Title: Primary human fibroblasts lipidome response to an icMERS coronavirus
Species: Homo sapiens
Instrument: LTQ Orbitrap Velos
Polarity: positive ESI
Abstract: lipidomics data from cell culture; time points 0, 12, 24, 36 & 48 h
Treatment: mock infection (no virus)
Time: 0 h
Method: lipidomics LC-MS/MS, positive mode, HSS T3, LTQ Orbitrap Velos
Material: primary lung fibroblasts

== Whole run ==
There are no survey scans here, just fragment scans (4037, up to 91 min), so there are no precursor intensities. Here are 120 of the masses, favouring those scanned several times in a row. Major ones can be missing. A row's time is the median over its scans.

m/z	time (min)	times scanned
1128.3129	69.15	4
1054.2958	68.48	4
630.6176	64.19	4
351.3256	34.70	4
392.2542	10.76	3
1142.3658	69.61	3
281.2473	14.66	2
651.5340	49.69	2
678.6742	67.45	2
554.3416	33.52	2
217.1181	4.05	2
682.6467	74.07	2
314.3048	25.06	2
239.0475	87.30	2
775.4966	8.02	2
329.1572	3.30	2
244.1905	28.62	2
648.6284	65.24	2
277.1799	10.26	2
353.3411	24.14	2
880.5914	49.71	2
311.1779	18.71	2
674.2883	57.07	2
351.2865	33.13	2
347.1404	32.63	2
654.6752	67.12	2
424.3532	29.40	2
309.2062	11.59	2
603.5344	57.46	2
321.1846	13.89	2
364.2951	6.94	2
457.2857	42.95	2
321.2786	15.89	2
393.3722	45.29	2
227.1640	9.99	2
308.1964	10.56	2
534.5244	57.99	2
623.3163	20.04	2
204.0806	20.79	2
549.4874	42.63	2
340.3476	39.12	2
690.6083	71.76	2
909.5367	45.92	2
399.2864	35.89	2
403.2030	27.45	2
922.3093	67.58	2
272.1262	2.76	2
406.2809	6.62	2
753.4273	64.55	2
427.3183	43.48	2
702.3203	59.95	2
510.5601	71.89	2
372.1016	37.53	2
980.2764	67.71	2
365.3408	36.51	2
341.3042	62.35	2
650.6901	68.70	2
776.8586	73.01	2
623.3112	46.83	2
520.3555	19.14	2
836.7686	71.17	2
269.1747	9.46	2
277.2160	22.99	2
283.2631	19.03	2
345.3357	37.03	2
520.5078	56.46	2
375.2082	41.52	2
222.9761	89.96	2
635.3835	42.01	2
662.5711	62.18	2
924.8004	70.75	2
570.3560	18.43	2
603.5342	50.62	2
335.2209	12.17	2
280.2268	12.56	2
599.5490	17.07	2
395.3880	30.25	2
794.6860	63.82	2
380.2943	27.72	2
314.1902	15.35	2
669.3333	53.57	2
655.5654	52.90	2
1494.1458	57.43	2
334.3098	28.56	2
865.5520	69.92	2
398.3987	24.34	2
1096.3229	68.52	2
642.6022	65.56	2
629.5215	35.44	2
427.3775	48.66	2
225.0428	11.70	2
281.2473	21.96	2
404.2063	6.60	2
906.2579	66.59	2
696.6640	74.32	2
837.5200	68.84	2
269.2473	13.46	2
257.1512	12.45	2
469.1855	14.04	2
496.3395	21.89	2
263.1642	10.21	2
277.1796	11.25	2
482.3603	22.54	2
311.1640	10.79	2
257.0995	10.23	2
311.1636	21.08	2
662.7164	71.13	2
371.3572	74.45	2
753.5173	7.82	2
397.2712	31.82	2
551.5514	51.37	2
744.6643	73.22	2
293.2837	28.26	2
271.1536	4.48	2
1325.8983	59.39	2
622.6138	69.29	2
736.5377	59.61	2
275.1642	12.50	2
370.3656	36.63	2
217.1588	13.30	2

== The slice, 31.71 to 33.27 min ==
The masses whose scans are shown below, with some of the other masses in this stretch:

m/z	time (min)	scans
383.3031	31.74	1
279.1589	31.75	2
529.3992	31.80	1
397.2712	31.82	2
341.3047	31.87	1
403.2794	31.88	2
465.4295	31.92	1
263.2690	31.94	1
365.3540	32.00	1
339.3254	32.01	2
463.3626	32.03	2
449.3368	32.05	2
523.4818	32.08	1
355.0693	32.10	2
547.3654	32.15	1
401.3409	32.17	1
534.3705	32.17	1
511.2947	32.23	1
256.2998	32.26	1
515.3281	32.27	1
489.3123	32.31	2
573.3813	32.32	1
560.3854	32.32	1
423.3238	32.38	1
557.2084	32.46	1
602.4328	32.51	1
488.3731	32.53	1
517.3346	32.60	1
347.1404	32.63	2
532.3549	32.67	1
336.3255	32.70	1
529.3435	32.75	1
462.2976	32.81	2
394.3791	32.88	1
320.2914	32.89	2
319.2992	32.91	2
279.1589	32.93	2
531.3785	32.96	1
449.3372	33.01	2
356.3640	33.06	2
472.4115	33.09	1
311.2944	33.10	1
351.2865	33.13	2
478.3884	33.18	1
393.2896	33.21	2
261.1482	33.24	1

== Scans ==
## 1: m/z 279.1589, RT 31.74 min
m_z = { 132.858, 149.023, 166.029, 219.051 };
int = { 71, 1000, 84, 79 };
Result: Ion C16H23O4+, likely [M+H]+ of C16H22O4; structure open. (p = 0.78).
Annotated peaks: 149.023 C8H5O3+
Chance of each structure for C16H22O4 [M+H]+: Dibutyl phthalate, CCCCOC(=O)c1ccccc1C(=O)OCCCC 0.30 | Diisobutyl phthalate, CC(C)COC(=O)c1ccccc1C(=O)OCC(C)C 0.08 | Octyl hydrogen phthalate, CCCCCCCCOC(=O)c1ccccc1C(=O)O 0.07 | 2-Methyl butyl propyl phthalate, CCCOC(=O)c1ccccc1C(=O)OCC(C)CC 0.03 | not listed 0.52

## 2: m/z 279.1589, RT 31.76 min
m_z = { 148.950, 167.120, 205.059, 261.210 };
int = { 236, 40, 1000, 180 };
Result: The ion is C16H23O4+. This scan alone may not settle the call. Much of the strong signal is not assigned to this ion.

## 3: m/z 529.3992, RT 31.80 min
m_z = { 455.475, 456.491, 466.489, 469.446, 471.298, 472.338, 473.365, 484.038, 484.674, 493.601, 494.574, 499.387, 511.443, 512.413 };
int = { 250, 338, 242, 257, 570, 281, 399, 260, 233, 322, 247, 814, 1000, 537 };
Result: Best ion formula, uncertain: C32H53N2O4+. This scan alone may not settle the call. Much of the strong signal is not assigned to this ion.

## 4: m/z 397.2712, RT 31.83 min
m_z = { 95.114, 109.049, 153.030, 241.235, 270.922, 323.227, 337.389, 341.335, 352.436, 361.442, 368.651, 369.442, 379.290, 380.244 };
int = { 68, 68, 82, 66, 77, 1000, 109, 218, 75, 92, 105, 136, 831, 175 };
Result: Neutral losses: NH3 to 380.244. By mass alone: 153.030 C6H5N2O3+. No confident formula. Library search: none.

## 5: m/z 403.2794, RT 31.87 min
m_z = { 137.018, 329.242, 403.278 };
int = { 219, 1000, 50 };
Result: Ranked ion formulas (unconfirmed): C20H39N2O6+ 0.75. The first would be C20H38N2O6 as [M+H]+. If C20H39N2O6+: peaks explained: 329.242 C17H33N2O4+, 137.018 C2H5N2O5+. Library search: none.

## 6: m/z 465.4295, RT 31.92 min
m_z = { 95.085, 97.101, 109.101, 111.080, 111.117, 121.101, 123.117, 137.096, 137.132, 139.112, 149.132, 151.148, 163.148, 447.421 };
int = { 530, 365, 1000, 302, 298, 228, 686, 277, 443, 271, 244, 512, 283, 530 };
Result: The ion is C30H57O3+. (p = 0.97).
Annotated peaks: 95.085 C7H11+ | 97.101 C7H13+ | 109.101 C8H13+ | 111.080 C7H11O+ | 111.117 C8H15+ | 121.101 C9H13+ | 123.117 C9H15+ | 137.096 C9H13O+ | 137.132 C10H17+ | 139.112 C9H15O+ | 149.132 C11H17+ | 151.148 C11H19+ | 163.148 C12H19+ | 447.421 C30H55O2+

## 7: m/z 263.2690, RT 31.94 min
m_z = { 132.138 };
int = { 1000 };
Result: Best ion formula, uncertain: C14H35N2O2+. (p = 0.74).
Annotated peaks: 132.138 C7H18NO+

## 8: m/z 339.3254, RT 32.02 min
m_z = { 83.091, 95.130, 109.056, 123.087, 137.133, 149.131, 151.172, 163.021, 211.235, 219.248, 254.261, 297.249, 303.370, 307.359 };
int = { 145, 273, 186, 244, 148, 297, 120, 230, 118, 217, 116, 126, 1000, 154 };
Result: Best ion formula, uncertain: C22H43O2+. Much of the strong signal is not assigned to this ion.

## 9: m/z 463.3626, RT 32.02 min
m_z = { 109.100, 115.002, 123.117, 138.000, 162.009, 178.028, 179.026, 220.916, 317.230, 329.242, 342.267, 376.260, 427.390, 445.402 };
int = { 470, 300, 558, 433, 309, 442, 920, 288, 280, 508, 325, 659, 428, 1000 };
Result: By mass alone: 123.117 C9H15+, 115.002 C4H3O4+, 109.100 C8H13+. No confident formula. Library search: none.

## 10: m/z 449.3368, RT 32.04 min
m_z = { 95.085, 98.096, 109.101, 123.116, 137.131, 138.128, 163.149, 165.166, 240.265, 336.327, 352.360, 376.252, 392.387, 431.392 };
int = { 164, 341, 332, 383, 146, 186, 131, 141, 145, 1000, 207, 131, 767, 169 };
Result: By mass alone: 138.128 C9H16N+, 109.101 C8H13+, 98.096 C6H12N+, 95.085 C7H11+. No confident formula. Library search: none.

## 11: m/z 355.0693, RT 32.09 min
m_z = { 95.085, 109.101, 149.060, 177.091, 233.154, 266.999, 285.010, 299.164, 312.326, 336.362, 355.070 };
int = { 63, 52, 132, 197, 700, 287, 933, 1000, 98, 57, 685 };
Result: Reads as siloxane background ion. This scan alone may not settle the call. (p = 0.93)

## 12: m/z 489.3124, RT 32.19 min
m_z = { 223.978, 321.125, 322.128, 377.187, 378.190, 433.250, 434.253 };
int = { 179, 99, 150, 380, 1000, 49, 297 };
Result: Best ion formula, uncertain: C29H46O4P+. This scan alone may not settle the call. Much of the strong signal is not assigned to this ion.

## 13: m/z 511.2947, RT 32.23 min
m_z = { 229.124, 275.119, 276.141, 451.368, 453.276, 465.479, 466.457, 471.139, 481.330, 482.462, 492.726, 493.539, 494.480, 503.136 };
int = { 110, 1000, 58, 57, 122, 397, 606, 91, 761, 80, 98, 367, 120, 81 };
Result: Best ion formula, uncertain: C29H45NaO4P+. This ion alone may not settle the call.

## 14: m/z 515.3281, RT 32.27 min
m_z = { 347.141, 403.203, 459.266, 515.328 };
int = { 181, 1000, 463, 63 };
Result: Ion C31H48O4P+, likely [M+H]+ of C31H47O4P; structure open. (p = 0.85).
Annotated peaks: 347.141 C19H24O4P+ | 403.203 C23H32O4P+ | 459.266 C27H40O4P+ | 515.328 precursor

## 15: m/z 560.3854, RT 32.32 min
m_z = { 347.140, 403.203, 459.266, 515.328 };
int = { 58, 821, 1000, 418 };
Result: Neutral losses: C2H7N to 515.328. Ranked ion formulas (unconfirmed): C33H55NO4P+ 0.30. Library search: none.

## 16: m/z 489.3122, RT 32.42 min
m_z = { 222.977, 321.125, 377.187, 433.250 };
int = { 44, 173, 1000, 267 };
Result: Ion C29H46O4P+, likely [M+H]+ of C29H45O4P; structure open. (p = 0.92).
Annotated peaks: 321.125 C17H22O4P+ | 377.187 C21H30O4P+ | 433.250 C25H38O4P+
Chance of each structure for C29H45O4P [M+H]+: bis(2,4-ditert-butylphenyl) methyl phosphate, COP(=O)(Oc1ccc(C(C)(C)C)cc1C(C)(C)C)Oc1ccc(C(C)(C)C)cc1C(C)(C)C 0.20 | not listed 0.80

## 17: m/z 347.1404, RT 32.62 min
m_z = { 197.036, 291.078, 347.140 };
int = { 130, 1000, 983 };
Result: Best ion formula, uncertain: C20H24ClO3+. (p = 0.52).
Annotated peaks: 197.036 C10H10ClO2+ | 291.078 C16H16ClO3+ | 347.140 precursor

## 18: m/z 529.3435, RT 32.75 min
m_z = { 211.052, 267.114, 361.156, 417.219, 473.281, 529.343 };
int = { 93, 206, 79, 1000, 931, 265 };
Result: Neutral losses: C4H8 to 473.281. Ranked ion formulas (unconfirmed): C32H50O4P+ 0.89. The first would be C32H49O4P as [M+H]+. If C32H50O4P+: assigned ions: 473.281 C28H42O4P+, 417.219 C24H34O4P+, 361.156 C20H26O4P+, 267.114 C14H20O3P+, 211.052 C10H12O3P+. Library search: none.

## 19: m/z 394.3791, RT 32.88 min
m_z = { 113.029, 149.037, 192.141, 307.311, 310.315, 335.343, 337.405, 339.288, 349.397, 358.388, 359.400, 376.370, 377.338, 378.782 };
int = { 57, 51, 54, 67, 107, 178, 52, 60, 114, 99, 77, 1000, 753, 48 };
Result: Best ion formula, uncertain: C24H48N3O+.

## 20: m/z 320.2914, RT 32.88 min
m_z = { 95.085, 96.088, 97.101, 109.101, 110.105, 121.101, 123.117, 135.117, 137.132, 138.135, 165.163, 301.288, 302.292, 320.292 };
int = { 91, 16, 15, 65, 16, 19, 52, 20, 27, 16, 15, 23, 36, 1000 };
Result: Best ion formula, uncertain: C19H39NNaO+. This ion alone may not settle the call. (p = 0.51).
Annotated peaks: 95.085 C7H11+ | 97.101 C7H13+ | 109.101 C8H13+ | 121.101 C9H13+ | 123.117 C9H15+ | 135.117 C10H15+ | 137.132 C10H17+ | 165.163 C12H21+ | 320.292 precursor

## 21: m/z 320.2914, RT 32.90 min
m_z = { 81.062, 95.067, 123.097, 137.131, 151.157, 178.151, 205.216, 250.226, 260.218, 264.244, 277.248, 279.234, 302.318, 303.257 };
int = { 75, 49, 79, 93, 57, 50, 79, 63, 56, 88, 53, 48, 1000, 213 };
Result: Best ion formula, uncertain: C19H39NNaO+. This ion alone may not settle the call. Much of the strong signal is not assigned to this ion.

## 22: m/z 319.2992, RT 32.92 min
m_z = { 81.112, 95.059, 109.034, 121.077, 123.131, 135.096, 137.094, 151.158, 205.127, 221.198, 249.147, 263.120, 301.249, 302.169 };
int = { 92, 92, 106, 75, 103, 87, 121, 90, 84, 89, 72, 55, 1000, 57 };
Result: The ion is C22H39O+. This scan alone may not settle the call. Much of the strong signal is not assigned to this ion.

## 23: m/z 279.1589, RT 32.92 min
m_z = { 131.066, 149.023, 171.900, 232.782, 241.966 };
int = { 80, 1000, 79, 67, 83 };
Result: Ion C16H23O4+, likely [M+H]+ of C16H22O4; structure open. (p = 0.78). Likely class: Benzene and substituted derivatives.
Annotated peaks: 149.023 C8H5O3+

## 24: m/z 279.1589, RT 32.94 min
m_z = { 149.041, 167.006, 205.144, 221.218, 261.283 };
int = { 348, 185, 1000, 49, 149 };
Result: Best ion formula, uncertain: C16H23O4+.

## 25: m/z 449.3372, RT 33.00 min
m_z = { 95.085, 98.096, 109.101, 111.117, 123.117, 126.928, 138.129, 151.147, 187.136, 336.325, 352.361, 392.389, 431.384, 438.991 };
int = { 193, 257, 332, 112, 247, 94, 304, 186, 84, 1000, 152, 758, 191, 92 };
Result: By mass alone: 151.147 C11H19+, 123.117 C9H15+, 111.117 C8H15+, 109.101 C8H13+, 98.096 C6H12N+, 95.085 C7H11+. No confident formula. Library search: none.

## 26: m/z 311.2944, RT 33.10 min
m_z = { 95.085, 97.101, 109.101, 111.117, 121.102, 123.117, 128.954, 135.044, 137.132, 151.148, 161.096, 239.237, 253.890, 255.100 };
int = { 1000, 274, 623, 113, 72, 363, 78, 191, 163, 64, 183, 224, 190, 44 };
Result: The ion is C20H39O2+. (p = 0.91).
Annotated peaks: 95.085 C7H11+ | 97.101 C7H13+ | 109.101 C8H13+ | 111.117 C8H15+ | 121.102 C9H13+ | 123.117 C9H15+ | 137.132 C10H17+ | 151.148 C11H19+ | 239.237 C16H31O+

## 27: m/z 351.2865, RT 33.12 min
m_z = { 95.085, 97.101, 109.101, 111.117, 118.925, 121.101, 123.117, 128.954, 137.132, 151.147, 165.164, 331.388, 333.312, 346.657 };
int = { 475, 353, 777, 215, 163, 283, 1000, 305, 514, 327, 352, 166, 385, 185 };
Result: By mass alone: 151.147 C11H19+, 137.132 C10H17+, 123.117 C9H15+, 121.101 C9H13+, 111.117 C8H15+, 109.101 C8H13+, 97.101 C7H13+, 95.085 C7H11+. Ranked ion formulas (unconfirmed): C20H40NaO3+ 0.14. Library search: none.

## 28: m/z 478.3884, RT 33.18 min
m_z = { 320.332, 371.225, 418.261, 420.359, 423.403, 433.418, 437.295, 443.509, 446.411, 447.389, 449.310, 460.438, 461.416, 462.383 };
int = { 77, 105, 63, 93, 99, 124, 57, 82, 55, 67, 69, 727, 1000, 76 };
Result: Best ion formula, uncertain: C29H52NO4+. Much of the strong signal is not assigned to this ion.

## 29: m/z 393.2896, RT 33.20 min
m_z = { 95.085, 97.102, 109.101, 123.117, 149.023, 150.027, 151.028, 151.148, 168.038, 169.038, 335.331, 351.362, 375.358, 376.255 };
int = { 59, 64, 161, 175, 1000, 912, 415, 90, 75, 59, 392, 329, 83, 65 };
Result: By mass alone: 151.148 C11H19+, 123.117 C9H15+, 109.101 C8H13+, 97.102 C7H13+, 95.085 C7H11+. No confident formula. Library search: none.

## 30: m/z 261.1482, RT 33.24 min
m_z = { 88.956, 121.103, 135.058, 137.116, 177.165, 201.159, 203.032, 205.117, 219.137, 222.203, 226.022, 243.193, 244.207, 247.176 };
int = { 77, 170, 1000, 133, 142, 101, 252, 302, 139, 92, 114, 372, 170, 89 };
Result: Best ion formula, uncertain: C16H21O3+. This ion alone may not settle the call. Much of the strong signal is not assigned to this ion.

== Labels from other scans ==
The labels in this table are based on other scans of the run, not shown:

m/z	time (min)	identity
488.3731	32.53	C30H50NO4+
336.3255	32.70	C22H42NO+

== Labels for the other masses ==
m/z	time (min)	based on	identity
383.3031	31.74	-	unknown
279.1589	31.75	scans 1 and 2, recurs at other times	probably C16H22O4 [M+H]+ (perhaps background, or a peak's tail)
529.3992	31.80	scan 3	tentatively C32H53N2O4+ (the spectrum may be mixed)
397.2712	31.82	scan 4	unknown
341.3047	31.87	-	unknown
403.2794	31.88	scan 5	unknown
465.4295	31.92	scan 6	C30H57O3+
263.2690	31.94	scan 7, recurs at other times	tentatively C14H35N2O2+ (perhaps background, or a peak's tail)
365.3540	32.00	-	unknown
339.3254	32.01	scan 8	tentatively C22H43O2+ (the spectrum may be mixed)
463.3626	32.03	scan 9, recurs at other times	unknown (perhaps background, or a peak's tail)
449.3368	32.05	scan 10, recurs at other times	unknown (perhaps background, or a peak's tail)
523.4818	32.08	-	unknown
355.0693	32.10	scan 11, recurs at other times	probably a siloxane background ion (perhaps background, or a peak's tail)
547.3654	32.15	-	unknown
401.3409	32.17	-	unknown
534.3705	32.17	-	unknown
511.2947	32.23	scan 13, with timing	probably [M+Na]+ of the molecule that gives 489.3123 (C29H45O4P)
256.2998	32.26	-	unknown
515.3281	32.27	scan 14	probably C31H47O4P [M+H]+
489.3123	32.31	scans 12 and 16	probably C29H45O4P [M+H]+
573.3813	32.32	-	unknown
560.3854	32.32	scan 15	unknown
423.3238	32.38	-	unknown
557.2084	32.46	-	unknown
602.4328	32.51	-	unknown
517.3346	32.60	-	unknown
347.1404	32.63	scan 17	tentatively C20H24ClO3+
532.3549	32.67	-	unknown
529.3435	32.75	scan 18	unknown
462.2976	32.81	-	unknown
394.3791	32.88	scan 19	tentatively C24H48N3O+
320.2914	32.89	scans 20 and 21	tentatively C19H39NNaO+
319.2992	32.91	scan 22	probably C22H39O+ (the spectrum may be mixed)
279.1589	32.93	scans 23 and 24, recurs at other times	probably C16H22O4 [M+H]+ (perhaps background, or a peak's tail)
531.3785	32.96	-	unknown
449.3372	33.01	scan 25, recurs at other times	unknown (perhaps background, or a peak's tail)
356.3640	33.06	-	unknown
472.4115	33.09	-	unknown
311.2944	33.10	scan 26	C20H39O2+
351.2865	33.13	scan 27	unknown
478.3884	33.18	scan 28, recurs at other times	tentatively C29H52NO4+ (the spectrum may be mixed) (perhaps background, or a peak's tail)
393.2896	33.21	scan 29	unknown
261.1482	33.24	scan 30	tentatively C16H21O3+ (the spectrum may be mixed)

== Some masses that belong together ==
- At 32.31 min, 2 masses probably come from one molecule, C29H45O4P: 489.3123 [M+H]+ and 511.2947 [M+Na]+.